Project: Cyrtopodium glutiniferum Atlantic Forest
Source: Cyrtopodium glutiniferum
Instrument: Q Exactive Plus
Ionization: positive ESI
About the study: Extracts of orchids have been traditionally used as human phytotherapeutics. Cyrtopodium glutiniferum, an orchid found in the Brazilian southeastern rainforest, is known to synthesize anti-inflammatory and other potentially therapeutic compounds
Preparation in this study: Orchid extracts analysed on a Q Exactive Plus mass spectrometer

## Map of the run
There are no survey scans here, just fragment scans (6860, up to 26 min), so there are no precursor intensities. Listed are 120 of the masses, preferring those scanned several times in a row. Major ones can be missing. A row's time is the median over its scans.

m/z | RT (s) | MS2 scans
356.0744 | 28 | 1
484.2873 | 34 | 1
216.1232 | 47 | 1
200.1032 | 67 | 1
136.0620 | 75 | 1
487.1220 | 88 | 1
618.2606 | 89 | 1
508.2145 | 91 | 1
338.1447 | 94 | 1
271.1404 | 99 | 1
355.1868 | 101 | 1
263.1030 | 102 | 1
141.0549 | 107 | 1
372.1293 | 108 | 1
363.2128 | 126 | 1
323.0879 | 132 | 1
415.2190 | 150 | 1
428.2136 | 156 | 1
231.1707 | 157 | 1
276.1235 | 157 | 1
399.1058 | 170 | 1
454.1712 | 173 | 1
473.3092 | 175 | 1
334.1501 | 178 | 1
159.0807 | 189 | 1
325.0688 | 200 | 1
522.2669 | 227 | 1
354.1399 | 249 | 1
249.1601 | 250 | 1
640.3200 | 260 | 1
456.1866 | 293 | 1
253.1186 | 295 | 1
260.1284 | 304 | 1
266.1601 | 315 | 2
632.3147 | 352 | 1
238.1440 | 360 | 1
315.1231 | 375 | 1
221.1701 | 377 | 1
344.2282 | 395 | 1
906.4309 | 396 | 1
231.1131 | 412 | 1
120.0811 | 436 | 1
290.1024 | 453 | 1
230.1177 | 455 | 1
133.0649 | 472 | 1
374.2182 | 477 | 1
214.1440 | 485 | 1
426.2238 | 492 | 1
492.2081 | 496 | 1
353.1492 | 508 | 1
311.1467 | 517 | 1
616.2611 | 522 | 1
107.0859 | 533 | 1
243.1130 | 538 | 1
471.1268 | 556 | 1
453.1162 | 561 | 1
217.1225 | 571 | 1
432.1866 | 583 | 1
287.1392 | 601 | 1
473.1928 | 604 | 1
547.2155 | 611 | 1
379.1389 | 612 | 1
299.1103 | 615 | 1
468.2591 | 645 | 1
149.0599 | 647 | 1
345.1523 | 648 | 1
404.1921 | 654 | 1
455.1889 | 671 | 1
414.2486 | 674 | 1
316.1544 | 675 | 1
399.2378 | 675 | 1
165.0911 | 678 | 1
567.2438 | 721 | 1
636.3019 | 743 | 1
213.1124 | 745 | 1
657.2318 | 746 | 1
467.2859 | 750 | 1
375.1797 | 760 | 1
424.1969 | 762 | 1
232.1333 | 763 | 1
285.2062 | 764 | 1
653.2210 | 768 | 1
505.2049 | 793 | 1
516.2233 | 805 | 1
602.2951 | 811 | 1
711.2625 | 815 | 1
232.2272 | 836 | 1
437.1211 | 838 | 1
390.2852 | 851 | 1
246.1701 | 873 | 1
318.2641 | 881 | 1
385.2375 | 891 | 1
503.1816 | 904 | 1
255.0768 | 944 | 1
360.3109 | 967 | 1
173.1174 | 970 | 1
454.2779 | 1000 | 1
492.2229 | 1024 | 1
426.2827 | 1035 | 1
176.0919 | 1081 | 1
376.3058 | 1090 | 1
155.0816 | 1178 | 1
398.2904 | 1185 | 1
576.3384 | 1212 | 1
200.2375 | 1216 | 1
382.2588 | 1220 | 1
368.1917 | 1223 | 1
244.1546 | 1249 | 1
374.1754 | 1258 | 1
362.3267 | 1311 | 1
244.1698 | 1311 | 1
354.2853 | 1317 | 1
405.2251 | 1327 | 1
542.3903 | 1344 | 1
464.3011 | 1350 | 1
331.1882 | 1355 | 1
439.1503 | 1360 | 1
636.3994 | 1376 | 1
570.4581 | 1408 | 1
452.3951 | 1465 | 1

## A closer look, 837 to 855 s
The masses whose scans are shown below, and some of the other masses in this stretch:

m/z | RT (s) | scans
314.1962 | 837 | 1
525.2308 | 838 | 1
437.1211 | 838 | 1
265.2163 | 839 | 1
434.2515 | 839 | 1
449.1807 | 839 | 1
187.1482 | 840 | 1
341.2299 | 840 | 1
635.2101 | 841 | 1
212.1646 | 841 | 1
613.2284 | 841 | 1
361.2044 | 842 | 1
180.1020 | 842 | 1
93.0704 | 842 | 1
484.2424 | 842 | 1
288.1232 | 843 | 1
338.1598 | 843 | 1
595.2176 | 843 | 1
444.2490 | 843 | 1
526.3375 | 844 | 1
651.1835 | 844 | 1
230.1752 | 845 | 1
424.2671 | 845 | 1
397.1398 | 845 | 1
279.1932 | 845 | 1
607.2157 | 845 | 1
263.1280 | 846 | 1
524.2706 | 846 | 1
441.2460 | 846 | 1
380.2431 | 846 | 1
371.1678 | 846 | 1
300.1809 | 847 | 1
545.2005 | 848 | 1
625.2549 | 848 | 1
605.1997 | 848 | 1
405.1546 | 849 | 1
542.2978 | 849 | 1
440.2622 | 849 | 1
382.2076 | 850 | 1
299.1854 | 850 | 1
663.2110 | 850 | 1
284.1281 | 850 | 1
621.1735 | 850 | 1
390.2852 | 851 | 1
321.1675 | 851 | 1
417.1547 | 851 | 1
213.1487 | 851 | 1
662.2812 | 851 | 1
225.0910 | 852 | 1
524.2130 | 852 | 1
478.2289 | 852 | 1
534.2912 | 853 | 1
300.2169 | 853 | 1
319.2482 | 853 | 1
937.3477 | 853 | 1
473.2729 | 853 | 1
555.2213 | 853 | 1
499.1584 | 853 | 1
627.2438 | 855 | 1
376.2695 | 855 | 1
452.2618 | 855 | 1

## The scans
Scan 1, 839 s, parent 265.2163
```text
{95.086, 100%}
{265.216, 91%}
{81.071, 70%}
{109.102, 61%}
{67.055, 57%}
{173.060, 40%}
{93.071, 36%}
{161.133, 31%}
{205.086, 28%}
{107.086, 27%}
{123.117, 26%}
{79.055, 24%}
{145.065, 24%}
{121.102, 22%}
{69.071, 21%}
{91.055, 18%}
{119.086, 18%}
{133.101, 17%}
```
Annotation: Ion formula C17H29O2+; adduct and structure open. Class: Fatty Acyls.
Annotated peaks: 67.055 = C5H7+ | 69.071 = C5H9+ | 79.055 = C6H7+ | 81.071 = C6H9+ | 91.055 = C7H7+ | 93.071 = C7H9+ | 95.086 = C7H11+ | 107.086 = C8H11+ | 109.102 = C8H13+ | 119.086 = C9H11+ | 121.102 = C9H13+ | 123.117 = C9H15+ | 133.101 = C10H13+ | 161.133 = C12H17+ | 265.216 = C17H29O2+ precursor

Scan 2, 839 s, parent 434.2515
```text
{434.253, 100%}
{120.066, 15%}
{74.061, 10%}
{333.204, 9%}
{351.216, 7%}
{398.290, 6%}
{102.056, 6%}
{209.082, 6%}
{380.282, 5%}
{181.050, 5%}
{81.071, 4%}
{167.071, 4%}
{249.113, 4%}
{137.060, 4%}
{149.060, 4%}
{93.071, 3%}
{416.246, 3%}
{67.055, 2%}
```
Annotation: Ion C22H37NNaO6+, likely [M+Na]+ of C22H37NO6; structure open.
Annotated peaks: 67.055 = C5H7+ | 74.061 = C3H8NO+ | 81.071 = C6H9+ | 93.071 = C7H9+ | 102.056 = C4H8NO2+ | 120.066 = C4H10NO3+ | 137.060 = C8H9O2+ | 149.060 = C9H9O2+ | 167.071 = C9H11O3+ | 181.050 = C9H9O4+ | 209.082 = C11H13O4+ | 249.113 = C14H17O4+ | 333.204 = C18H30NaO4+ | 351.216 = C18H32NaO5+ loss of C4H5NO | 434.253 = C22H37NNaO6+ precursor

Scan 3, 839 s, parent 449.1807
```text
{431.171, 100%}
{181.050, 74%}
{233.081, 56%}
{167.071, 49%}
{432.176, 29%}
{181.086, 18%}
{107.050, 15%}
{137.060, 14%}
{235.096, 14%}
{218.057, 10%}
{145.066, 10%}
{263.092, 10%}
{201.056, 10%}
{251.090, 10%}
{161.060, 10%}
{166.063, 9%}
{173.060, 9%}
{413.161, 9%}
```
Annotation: Ion C23H29O9+, likely [M+H]+ of C23H28O9; structure open. Class: Furanoid lignans.
Annotated peaks: 107.050 = C7H7O+ | 137.060 = C8H9O2+ | 145.066 = C10H9O+ | 161.060 = C10H9O2+ | 167.071 = C9H11O3+ | 173.060 = C11H9O2+ | 181.050 = C9H9O4+ | 181.086 = C10H13O3+ | 201.056 = C12H9O3+ | 218.057 = C12H10O4+• | 233.081 = C13H13O4+ | 263.092 = C14H15O5+ | 413.161 = C23H25O7+ loss of 2 H2O | 431.171 = C23H27O8+ loss of H2O

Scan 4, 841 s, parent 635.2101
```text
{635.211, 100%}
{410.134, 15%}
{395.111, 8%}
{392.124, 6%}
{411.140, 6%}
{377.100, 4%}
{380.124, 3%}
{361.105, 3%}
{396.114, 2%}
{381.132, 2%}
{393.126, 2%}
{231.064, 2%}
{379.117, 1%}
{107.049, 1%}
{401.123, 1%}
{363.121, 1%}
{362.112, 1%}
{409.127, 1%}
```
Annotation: Ion C32H36NaO12+, likely [M+Na]+ of C32H36O12; structure open.
Structure candidates for C32H36O12 [M+Na]+, most likely first: COc1cc(C(=O)C(CO)Oc2c(OC)cc(C3Oc4c(OC)cc(C=CCO)cc4C3CO)cc2OC)cc(OC)c1O (in silico): 0.17 | other: 0.83
Annotated peaks: 107.049 = C7H7O+ | 231.064 = C11H12NaO4+ | 361.105 = C20H18NaO5+ | 363.121 = C20H20NaO5+ | 377.100 = C20H18NaO6+ | 379.117 = C20H20NaO6+ | 380.124 = C20H21NaO6+• | 381.132 = C20H22NaO6+ | 392.124 = C21H21NaO6+• | 395.111 = C20H20NaO7+ | 401.123 = C19H22NaO8+ | 409.127 = C21H22NaO7+ | 410.134 = C21H23NaO7+• | 635.211 = C32H36NaO12+ precursor

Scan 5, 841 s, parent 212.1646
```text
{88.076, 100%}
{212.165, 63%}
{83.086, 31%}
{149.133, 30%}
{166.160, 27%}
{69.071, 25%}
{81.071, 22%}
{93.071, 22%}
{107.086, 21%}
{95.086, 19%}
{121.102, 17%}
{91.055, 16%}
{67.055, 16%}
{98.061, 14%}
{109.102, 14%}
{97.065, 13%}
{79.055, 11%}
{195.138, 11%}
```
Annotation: Ion formula C12H22NO2+; adduct and structure open.
Annotated peaks: 67.055 = C5H7+ | 69.071 = C5H9+ | 79.055 = C6H7+ | 81.071 = C6H9+ | 83.086 = C6H11+ | 88.076 = C4H10NO+ | 91.055 = C7H7+ | 93.071 = C7H9+ | 95.086 = C7H11+ | 97.065 = C6H9O+ | 98.061 = C5H8NO+ | 107.086 = C8H11+ | 109.102 = C8H13+ | 121.102 = C9H13+ loss of C3H9NO2 | 149.133 = C11H17+ loss of CH5NO2 | 166.160 = C11H20N+ loss of CH2O2 | 195.138 = C12H19O2+ loss of NH3 | 212.165 = C12H22NO2+ precursor

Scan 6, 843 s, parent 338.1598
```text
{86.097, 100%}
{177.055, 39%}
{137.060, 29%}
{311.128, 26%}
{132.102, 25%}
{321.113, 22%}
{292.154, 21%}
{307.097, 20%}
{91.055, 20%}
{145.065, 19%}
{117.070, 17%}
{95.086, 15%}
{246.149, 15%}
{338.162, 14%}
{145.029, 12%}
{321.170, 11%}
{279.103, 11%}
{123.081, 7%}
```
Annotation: Ion C17H24NO6+, likely [M+H]+ of C17H23NO6; structure open. Class: Carboxylic acids and derivatives.
Annotated peaks: 86.097 = C5H12N+ | 91.055 = C7H7+ | 95.086 = C7H11+ | 117.070 = C9H9+ | 123.081 = C8H11O+ | 132.102 = C6H14NO2+ | 137.060 = C8H9O2+ | 145.029 = C9H5O2+ | 145.065 = C10H9O+ | 177.055 = C10H9O3+ | 246.149 = C15H20NO2+ loss of C2H4O4 | 338.162 = C17H24NO6+ precursor

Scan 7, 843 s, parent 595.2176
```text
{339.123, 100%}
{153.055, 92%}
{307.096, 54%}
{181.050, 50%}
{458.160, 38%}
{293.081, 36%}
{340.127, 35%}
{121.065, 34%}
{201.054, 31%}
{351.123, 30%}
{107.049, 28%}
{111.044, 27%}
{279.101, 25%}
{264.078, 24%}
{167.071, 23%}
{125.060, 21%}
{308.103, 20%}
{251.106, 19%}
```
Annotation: Ion formula probably C32H35O11+. Another ion of the same compound would help confirm this.

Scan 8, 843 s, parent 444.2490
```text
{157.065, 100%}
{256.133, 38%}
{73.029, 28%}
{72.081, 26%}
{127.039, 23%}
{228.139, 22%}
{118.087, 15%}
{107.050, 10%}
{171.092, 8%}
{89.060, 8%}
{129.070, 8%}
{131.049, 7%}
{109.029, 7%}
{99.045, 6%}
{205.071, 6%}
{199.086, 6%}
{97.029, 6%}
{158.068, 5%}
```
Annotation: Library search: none. Formula: undetermined. Fragments with one fitting formula: 157.065 C11H9O+, 131.049 C9H7O+, 129.070 C10H9+, 127.039 C6H7O3+, 118.087 C5H12NO2+, 109.029 C6H5O2+, 107.050 C7H7O+, 99.045 C5H7O2+, 97.029 C5H5O2+, 89.060 C4H9O2+, 73.029 C3H5O2+, 72.081 C4H10N+.

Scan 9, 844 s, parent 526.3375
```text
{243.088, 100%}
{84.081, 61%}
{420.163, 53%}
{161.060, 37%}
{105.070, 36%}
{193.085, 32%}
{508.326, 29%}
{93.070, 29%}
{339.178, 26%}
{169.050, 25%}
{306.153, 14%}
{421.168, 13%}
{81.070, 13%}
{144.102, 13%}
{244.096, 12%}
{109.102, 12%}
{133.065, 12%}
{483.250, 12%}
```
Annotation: Ion formula probably C28H48NO8+.
Annotated peaks: 81.070 = C6H9+ | 84.081 = C5H10N+ | 93.070 = C7H9+ | 105.070 = C8H9+ | 109.102 = C8H13+ | 133.065 = C9H9O+ | 144.102 = C7H14NO2+ | 161.060 = C10H9O2+ | 169.050 = C8H9O4+ | 243.088 = C11H15O6+ | 244.096 = C11H16O6+•

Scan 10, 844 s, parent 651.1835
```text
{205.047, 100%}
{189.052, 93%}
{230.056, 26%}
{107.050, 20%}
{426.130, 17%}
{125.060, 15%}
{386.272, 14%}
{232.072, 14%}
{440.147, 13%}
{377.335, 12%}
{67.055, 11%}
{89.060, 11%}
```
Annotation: Elutes with scan 4, and the two masses fit one molecule, C32H36O12, as [M+Na]+ there and [M+K]+ here. That would make the ion C32H36KO12+.
Annotated peaks: 67.055 = C5H7+ | 89.060 = C4H9O2+ | 107.050 = C7H7O+ | 125.060 = C7H9O2+ | 205.047 = C6H14KO5+ | 426.130 = C18H27KO9+•

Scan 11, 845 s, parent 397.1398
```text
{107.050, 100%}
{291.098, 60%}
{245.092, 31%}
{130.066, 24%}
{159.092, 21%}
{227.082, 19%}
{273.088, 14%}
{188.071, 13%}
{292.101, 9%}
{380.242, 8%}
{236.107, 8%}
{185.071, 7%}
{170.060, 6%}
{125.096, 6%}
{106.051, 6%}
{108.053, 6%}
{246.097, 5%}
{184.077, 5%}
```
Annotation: Ion C21H21N2O6+, likely [M+H]+ of C21H20N2O6; structure open. Class: Carboxylic acids and derivatives.
Annotated peaks: 106.051 = C3H8NO3+ | 107.050 = C7H7O+ | 125.096 = C8H13O+ | 130.066 = C9H8N+ | 159.092 = C10H11N2+ | 170.060 = C11H8NO+ | 184.077 = C12H10NO+ | 185.071 = C11H9N2O+ | 188.071 = C11H10NO2+ | 227.082 = C13H11N2O2+ | 236.107 = C16H14NO+ | 245.092 = C13H13N2O3+ | 273.088 = C14H13N2O4+ | 291.098 = C14H15N2O5+

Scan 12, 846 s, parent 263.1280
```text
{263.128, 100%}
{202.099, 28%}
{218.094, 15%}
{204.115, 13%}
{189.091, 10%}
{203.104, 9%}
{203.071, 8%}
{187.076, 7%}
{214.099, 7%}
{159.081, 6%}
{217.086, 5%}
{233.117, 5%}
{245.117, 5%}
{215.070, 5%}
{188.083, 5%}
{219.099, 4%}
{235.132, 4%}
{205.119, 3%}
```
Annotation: Ion formula C15H19O4+; adduct and structure open.
Annotated peaks: 159.081 = C11H11O+ | 187.076 = C12H11O2+ loss of C3H8O2 | 188.083 = C12H12O2+• | 189.091 = C12H13O2+ loss of C3H6O2 | 202.099 = C13H14O2+• | 203.071 = C12H11O3+ loss of C3H8O | 204.115 = C13H16O2+• | 214.099 = C14H14O2+• | 215.070 = C13H11O3+ | 218.094 = C13H14O3+• | 263.128 = C15H19O4+ precursor

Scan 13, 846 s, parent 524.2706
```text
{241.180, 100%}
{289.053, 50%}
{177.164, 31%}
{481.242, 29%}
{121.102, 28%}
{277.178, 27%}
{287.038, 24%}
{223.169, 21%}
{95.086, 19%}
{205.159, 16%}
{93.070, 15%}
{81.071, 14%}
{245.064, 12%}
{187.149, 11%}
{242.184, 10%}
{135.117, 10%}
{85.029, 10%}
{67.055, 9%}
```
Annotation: Ion C23H42NO12+, likely [M+NH4]+ of C23H38O12; structure open.
Annotated peaks: 67.055 = C5H7+ | 81.071 = C6H9+ | 85.029 = C4H5O2+ | 93.070 = C7H9+ | 95.086 = C7H11+ | 121.102 = C9H13+ | 135.117 = C10H15+ | 177.164 = C13H21+ | 187.149 = C14H19+ | 223.169 = C14H23O2+ | 241.180 = C14H25O3+

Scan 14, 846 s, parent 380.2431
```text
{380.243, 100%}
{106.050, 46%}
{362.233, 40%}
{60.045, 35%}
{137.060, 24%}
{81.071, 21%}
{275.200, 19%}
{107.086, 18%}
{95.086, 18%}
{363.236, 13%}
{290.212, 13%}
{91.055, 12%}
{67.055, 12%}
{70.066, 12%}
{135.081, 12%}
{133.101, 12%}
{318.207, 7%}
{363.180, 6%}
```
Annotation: Ion formula C21H34NO5+; adduct and structure open.
Annotated peaks: 60.045 = C2H6NO+ | 67.055 = C5H7+ | 70.066 = C4H8N+ | 81.071 = C6H9+ | 91.055 = C7H7+ | 95.086 = C7H11+ | 106.050 = C3H8NO3+ | 107.086 = C8H11+ | 133.101 = C10H13+ | 135.081 = C9H11O+ | 137.060 = C8H9O2+ | 290.212 = C18H28NO2+ loss of C3H6O3 | 318.207 = C19H28NO3+ loss of C2H6O2 | 362.233 = C21H32NO4+ loss of H2O | 380.243 = C21H34NO5+ precursor

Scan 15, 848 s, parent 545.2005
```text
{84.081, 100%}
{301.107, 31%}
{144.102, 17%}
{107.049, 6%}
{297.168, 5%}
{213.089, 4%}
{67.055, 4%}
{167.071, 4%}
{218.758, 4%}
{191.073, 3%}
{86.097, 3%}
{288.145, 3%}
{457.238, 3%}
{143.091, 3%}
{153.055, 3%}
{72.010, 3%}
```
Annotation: Appears at about the same time as scan 13, and together they fit one molecule, C23H38O12, as [M+NH4]+ there and [M+K]+ here. Without that clue: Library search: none. Formula: undetermined. Fragments with one fitting formula: 144.102 C7H14NO2+, 107.049 C7H7O+, 84.081 C5H10N+. Commonly read as 84.081 (lysine or pipecolate immonium), though other structures fit.

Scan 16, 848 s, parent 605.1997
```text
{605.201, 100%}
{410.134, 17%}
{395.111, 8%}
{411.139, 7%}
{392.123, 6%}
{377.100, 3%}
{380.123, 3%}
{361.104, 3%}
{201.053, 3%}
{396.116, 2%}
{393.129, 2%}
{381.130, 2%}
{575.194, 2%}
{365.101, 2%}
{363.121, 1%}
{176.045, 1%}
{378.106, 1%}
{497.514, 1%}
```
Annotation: Ion C31H34NaO11+, likely [M+Na]+ of C31H34O11; structure open. Class: 2-arylbenzofuran flavonoids.
Structure candidates for C31H34O11 [M+Na]+, most likely first: COc1cc(C(=O)C(CO)Oc2c(OC)cc(C3Oc4c(OC)cc(C=CCO)cc4C3CO)cc2OC)ccc1O (in silico): 0.18 | other: 0.82
Annotated peaks: 201.053 = C10H10NaO3+ | 363.121 = C20H20NaO5+ | 365.101 = C19H18NaO6+ | 395.111 = C20H20NaO7+ | 410.134 = C21H23NaO7+• | 605.201 = C31H34NaO11+ precursor

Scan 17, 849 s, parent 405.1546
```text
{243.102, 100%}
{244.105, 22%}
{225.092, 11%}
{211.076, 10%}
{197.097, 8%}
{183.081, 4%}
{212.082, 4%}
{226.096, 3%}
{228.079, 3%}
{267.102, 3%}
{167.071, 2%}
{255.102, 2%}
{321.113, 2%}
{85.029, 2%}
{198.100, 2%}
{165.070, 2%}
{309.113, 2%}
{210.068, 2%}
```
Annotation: Ion C21H25O8+, likely [M+H]+ of C21H24O8; structure open.
Annotated peaks: 183.081 = C13H11O+ | 197.097 = C14H13O+ | 211.076 = C14H11O2+ | 225.092 = C15H13O2+ | 243.102 = C15H15O3+

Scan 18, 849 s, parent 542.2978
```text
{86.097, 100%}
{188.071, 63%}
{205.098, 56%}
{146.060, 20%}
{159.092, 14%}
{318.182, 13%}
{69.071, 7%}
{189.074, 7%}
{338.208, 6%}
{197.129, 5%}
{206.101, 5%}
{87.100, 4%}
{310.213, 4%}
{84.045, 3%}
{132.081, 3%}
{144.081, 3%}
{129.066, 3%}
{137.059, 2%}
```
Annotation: Ion C28H40N5O6+, likely [M+H]+ of C28H39N5O6; structure open. Class: Polypeptides.
Annotated peaks: 69.071 = C5H9+ | 86.097 = C5H12N+ | 146.060 = C9H8NO+ | 159.092 = C10H11N2+ | 188.071 = C11H10NO2+ | 197.129 = C10H17N2O2+ | 205.098 = C11H13N2O2+ | 318.182 = C17H24N3O3+

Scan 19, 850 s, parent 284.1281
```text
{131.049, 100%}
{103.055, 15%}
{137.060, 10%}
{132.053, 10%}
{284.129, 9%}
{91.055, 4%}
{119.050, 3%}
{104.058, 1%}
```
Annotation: Ion formula C17H18NO3+; adduct and structure open. Class: Cinnamic acids and derivatives.
Annotated peaks: 91.055 = C7H7+ | 103.055 = C8H7+ | 131.049 = C9H7O+ | 137.060 = C8H9O2+ | 284.129 = C17H18NO3+ precursor

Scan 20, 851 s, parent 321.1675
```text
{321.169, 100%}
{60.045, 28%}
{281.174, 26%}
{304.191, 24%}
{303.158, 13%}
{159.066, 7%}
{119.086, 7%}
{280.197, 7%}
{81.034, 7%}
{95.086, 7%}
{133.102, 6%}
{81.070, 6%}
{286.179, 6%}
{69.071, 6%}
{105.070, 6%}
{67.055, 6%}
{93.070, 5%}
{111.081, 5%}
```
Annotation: Ion formula probably C16H26NaO5+. The call may need more than this one scan.
Structure candidates for C16H26O5 [M+Na]+, most likely first: CC1CCC2C(C)C(O)OC3OC4(C)CCC1C32COO4: 0.06 | Artemether, COC1OC2OC3(C)CCC4C(C)CCC(C1C)C24OO3: 0.04 | other: 0.90
Annotated peaks: 67.055 = C5H7+ | 69.071 = C5H9+ | 81.034 = C5H5O+ | 81.070 = C6H9+ | 93.070 = C7H9+ | 95.086 = C7H11+ | 105.070 = C8H9+ | 111.081 = C7H11O+ | 119.086 = C9H11+ | 133.102 = C10H13+ | 159.066 = C7H11O4+ | 303.158 = C16H24NaO4+ loss of H2O | 321.169 = C16H26NaO5+ precursor

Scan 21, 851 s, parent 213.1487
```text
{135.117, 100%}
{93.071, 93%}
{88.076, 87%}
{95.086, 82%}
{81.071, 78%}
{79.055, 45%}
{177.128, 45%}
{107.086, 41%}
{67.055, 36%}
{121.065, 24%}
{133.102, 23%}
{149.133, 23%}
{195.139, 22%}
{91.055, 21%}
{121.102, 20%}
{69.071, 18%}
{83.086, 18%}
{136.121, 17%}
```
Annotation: Ion formula C12H21O3+; adduct and structure open.
Annotated peaks: 67.055 = C5H7+ | 69.071 = C5H9+ | 79.055 = C6H7+ | 81.071 = C6H9+ | 83.086 = C6H11+ | 91.055 = C7H7+ | 93.071 = C7H9+ | 95.086 = C7H11+ | 107.086 = C8H11+ | 121.102 = C9H13+ loss of C3H8O3 | 133.102 = C10H13+ | 135.117 = C10H15+ loss of C2H6O3 | 149.133 = C11H17+ loss of CH2O2 + H2O | 177.128 = C12H17O+ loss of 2 H2O | 195.139 = C12H19O2+ loss of H2O

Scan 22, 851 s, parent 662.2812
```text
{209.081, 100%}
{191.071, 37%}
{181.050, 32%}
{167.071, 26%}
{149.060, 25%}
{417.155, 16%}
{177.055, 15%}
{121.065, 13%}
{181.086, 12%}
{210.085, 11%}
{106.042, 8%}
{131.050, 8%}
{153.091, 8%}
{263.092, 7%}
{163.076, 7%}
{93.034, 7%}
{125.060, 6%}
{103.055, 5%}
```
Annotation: Ion C33H44NO13+, likely [M+NH4]+ of C33H40O13; structure open.
Annotated peaks: 93.034 = C6H5O+ | 103.055 = C8H7+ | 121.065 = C8H9O+ | 125.060 = C7H9O2+ | 131.050 = C9H7O+ | 149.060 = C9H9O2+ | 153.091 = C9H13O2+ | 163.076 = C10H11O2+ | 167.071 = C9H11O3+ | 177.055 = C10H9O3+ | 181.050 = C9H9O4+ | 181.086 = C10H13O3+ | 191.071 = C11H11O3+ | 209.081 = C11H13O4+ | 263.092 = C14H15O5+ | 417.155 = C22H25O8+

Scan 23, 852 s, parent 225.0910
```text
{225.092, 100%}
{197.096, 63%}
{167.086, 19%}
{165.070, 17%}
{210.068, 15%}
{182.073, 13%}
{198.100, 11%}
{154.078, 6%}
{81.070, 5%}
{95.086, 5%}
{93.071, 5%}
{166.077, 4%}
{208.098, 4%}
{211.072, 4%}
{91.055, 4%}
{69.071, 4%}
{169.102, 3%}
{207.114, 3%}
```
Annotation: Ion formula C15H13O2+; adduct and structure open.
Annotated peaks: 91.055 = C7H7+ | 93.071 = C7H9+ | 165.070 = C13H9+ loss of C2H4O2 | 167.086 = C13H11+ loss of C2H2O2 | 169.102 = C13H13+ loss of C2O2 | 182.073 = C13H10O+• | 197.096 = C14H13O+ loss of CO | 210.068 = C14H10O2+• | 225.092 = C15H13O2+ precursor

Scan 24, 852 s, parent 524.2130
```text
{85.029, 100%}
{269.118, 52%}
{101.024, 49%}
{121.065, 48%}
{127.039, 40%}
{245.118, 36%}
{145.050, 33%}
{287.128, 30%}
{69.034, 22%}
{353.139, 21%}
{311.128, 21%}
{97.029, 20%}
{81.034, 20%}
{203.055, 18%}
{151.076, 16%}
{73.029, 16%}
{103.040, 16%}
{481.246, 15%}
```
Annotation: Ion C25H34NO11+, likely [M+NH4]+ of C25H30O11; structure open.
Structure candidates for C25H30O11 [M+NH4]+, most likely first: COC(=O)CC(=O)OCC1OC(Oc2cc(CCc3cccc(O)c3)cc(OC)c2)C(O)C(O)C1O (in silico): 0.14 | other: 0.86
Annotated peaks: 69.034 = C4H5O+ | 73.029 = C3H5O2+ | 81.034 = C5H5O+ | 85.029 = C4H5O2+ | 97.029 = C5H5O2+ | 101.024 = C4H5O3+ | 103.040 = C4H7O3+ | 121.065 = C8H9O+ | 127.039 = C6H7O3+ | 145.050 = C6H9O4+ | 151.076 = C9H11O2+ | 203.055 = C8H11O6+ | 245.118 = C15H17O3+ | 269.118 = C17H17O3+ | 311.128 = C19H19O4+

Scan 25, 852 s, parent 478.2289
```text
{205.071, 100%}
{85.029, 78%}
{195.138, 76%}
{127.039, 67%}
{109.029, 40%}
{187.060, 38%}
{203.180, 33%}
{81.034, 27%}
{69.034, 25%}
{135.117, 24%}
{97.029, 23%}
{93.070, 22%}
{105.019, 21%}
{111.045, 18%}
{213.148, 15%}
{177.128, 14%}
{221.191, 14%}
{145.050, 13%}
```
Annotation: Ion C21H36NO11+, likely [M+NH4]+ of C21H32O11; structure open.
Annotated peaks: 69.034 = C4H5O+ | 81.034 = C5H5O+ | 85.029 = C4H5O2+ | 93.070 = C7H9+ | 97.029 = C5H5O2+ | 105.019 = C3H5O4+ | 109.029 = C6H5O2+ | 111.045 = C6H7O2+ | 127.039 = C6H7O3+ | 135.117 = C10H15+ | 145.050 = C6H9O4+ | 177.128 = C12H17O+ | 187.060 = C8H11O5+ | 195.138 = C12H19O2+ | 203.180 = C15H23+ | 205.071 = C8H13O6+ | 221.191 = C15H25O+

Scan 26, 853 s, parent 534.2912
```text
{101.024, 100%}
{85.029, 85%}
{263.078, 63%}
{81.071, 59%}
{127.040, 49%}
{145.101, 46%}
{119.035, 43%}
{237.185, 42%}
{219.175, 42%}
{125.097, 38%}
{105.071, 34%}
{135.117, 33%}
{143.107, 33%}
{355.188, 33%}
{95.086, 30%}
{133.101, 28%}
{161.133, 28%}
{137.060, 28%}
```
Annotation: Ion formula C25H44NO11+; adduct and structure open.
Annotated peaks: 81.071 = C6H9+ | 85.029 = C4H5O2+ | 95.086 = C7H11+ | 101.024 = C4H5O3+ | 105.071 = C8H9+ | 119.035 = C4H7O4+ | 125.097 = C8H13O+ | 127.040 = C6H7O3+ | 133.101 = C10H13+ | 135.117 = C10H15+ | 137.060 = C8H9O2+ | 143.107 = C8H15O2+ | 145.101 = C11H13+ | 161.133 = C12H17+ | 219.175 = C15H23O+ | 237.185 = C15H25O2+ | 263.078 = C10H15O8+

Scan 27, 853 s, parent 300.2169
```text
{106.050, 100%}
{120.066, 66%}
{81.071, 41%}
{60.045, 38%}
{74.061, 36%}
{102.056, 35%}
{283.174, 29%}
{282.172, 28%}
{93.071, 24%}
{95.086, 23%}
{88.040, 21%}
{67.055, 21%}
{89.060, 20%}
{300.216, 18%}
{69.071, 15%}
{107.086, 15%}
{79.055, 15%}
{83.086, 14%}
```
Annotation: Level 3: related to FA 14:1 amide of threonine, with -C2H4 (-28.0313 Da). 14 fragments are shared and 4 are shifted. Ion C16H30NO4+, neutral C16H29NO4. The link is tentative.
Annotated peaks: 60.045 = C2H6NO+ | 67.055 = C5H7+ | 69.071 = C5H9+ | 74.061 = C3H8NO+ | 79.055 = C6H7+ | 81.071 = C6H9+ | 83.086 = C6H11+ | 88.040 = C3H6NO2+ | 93.071 = C7H9+ | 95.086 = C7H11+ | 102.056 = C4H8NO2+ | 106.050 = C3H8NO3+ | 107.086 = C8H11+ | 120.066 = C4H10NO3+ | 300.216 = C16H30NO4+ precursor

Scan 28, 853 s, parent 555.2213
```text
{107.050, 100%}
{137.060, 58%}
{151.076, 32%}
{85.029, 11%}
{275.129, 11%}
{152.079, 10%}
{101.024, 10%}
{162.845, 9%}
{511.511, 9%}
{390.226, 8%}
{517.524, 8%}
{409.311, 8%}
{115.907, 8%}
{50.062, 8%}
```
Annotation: Ion C25H40KO11+, likely [M+K]+ of C25H40O11; structure open. Another ion of the same compound would help confirm this.
Annotated peaks: 85.029 = C4H5O2+ | 101.024 = C4H5O3+ | 107.050 = C7H7O+ | 137.060 = C8H9O2+ | 151.076 = C9H11O2+ | 275.129 = C16H19O4+

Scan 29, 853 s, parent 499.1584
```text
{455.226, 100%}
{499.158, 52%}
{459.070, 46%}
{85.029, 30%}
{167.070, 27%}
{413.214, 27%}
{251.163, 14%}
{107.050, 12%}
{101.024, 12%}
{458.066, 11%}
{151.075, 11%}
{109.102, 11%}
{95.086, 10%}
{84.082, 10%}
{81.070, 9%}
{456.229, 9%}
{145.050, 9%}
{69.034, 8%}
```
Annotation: Elutes with scan 25, and the two masses fit one molecule, C21H32O11, as [M+NH4]+ there and [M+K]+ here. Going by this scan only: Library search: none. Formula: undetermined. Fragments with one fitting formula: 109.102 C8H13+, 107.050 C7H7O+, 101.024 C4H5O3+, 95.086 C7H11+, 85.029 C4H5O2+, 84.082 C5H10N+, 81.070 C6H9+, 69.034 C4H5O+.

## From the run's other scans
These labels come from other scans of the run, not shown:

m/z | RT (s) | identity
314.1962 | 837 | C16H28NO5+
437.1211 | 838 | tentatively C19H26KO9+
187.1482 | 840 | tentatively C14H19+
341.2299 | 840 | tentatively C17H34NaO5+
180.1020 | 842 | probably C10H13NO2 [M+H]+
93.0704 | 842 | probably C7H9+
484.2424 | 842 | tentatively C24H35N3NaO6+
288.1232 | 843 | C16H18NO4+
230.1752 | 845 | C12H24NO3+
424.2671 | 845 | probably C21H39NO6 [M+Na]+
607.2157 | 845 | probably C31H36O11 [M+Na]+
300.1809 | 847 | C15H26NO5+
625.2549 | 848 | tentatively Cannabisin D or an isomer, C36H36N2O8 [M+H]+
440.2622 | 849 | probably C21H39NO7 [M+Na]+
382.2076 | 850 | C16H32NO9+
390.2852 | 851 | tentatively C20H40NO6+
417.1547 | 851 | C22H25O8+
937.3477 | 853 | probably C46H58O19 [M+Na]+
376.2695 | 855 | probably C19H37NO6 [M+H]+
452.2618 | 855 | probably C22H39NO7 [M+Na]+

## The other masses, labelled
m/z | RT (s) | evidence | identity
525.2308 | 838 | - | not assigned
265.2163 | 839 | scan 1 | C17H29O2+
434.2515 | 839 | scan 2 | probably C22H37NO6 [M+Na]+
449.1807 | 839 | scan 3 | probably C23H28O9 [M+H]+
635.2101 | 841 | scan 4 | probably C32H36O12 [M+Na]+
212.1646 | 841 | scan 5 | C12H22NO2+
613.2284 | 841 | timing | probably [M+H]+ of the molecule that gives 635.2101 (C32H36O12)
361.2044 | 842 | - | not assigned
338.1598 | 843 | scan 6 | probably C17H23NO6 [M+H]+
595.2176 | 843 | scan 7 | tentatively C32H35O11+
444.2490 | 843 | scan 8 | not assigned
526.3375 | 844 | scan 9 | tentatively C28H48NO8+
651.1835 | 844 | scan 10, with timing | probably [M+K]+ of the molecule that gives 635.2101 (C32H36O12)
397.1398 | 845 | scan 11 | probably C21H20N2O6 [M+H]+
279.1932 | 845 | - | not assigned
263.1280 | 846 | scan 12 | C15H19O4+
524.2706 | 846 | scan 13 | probably C23H38O12 [M+NH4]+
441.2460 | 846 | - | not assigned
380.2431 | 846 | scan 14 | C21H34NO5+
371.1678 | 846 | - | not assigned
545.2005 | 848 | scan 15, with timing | probably [M+K]+ of the molecule that gives 524.2706 (C23H38O12)
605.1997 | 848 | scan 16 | probably C31H34O11 [M+Na]+
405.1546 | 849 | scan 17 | probably C21H24O8 [M+H]+
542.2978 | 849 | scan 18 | probably C28H39N5O6 [M+H]+
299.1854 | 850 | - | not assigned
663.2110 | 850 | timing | probably [M+K]+ of the molecule that gives 625.2549 (tentatively Cannabisin D or an isomer)
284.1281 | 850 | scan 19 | C17H18NO3+
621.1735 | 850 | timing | probably [M+K]+ of the molecule that gives 605.1997 (C31H34O11)
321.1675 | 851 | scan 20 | tentatively C16H26NaO5+
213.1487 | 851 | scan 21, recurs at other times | C12H21O3+ (perhaps background, or a peak's tail)
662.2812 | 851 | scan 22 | probably C33H40O13 [M+NH4]+
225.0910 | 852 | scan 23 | C15H13O2+
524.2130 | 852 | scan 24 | probably C25H30O11 [M+NH4]+
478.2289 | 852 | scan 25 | probably C21H32O11 [M+NH4]+
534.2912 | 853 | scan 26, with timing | probably [M+NH4]+ of the molecule that gives 555.2213 (C25H40O11)
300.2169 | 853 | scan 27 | C16H30NO4+
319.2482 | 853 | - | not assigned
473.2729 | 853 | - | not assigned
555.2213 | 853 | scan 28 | probably C25H40O11 [M+K]+
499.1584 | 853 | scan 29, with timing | probably [M+K]+ of the molecule that gives 478.2289 (C21H32O11)
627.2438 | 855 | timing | probably [M+H-H2O]+ of the molecule that gives 662.2812 (C33H40O13)

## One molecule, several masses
- At 841 s, 3 masses probably come from one molecule, C32H36O12: 635.2101 [M+Na]+, 613.2284 [M+H]+ and 651.1835 [M+K]+.
- At 846 s, 2 masses probably come from one molecule, C23H38O12: 524.2706 [M+NH4]+ and 545.2005 [M+K]+.
- At 848 s, 2 masses probably come from one molecule, tentatively Cannabisin D or an isomer (C36H36N2O8): 625.2549 [M+H]+ and 663.2110 [M+K]+.
- At 848 s, 2 masses probably come from one molecule, C31H34O11: 605.1997 [M+Na]+ and 621.1735 [M+K]+.
- At 851 s, 2 masses probably come from one molecule, C33H40O13: 662.2812 [M+NH4]+ and 627.2438 [M+H-H2O]+.
- At 852 s, 2 masses probably come from one molecule, C21H32O11: 478.2289 [M+NH4]+ and 499.1584 [M+K]+.
- At 853 s, 2 masses probably come from one molecule, C25H40O11: 555.2213 [M+K]+ and 534.2912 [M+NH4]+.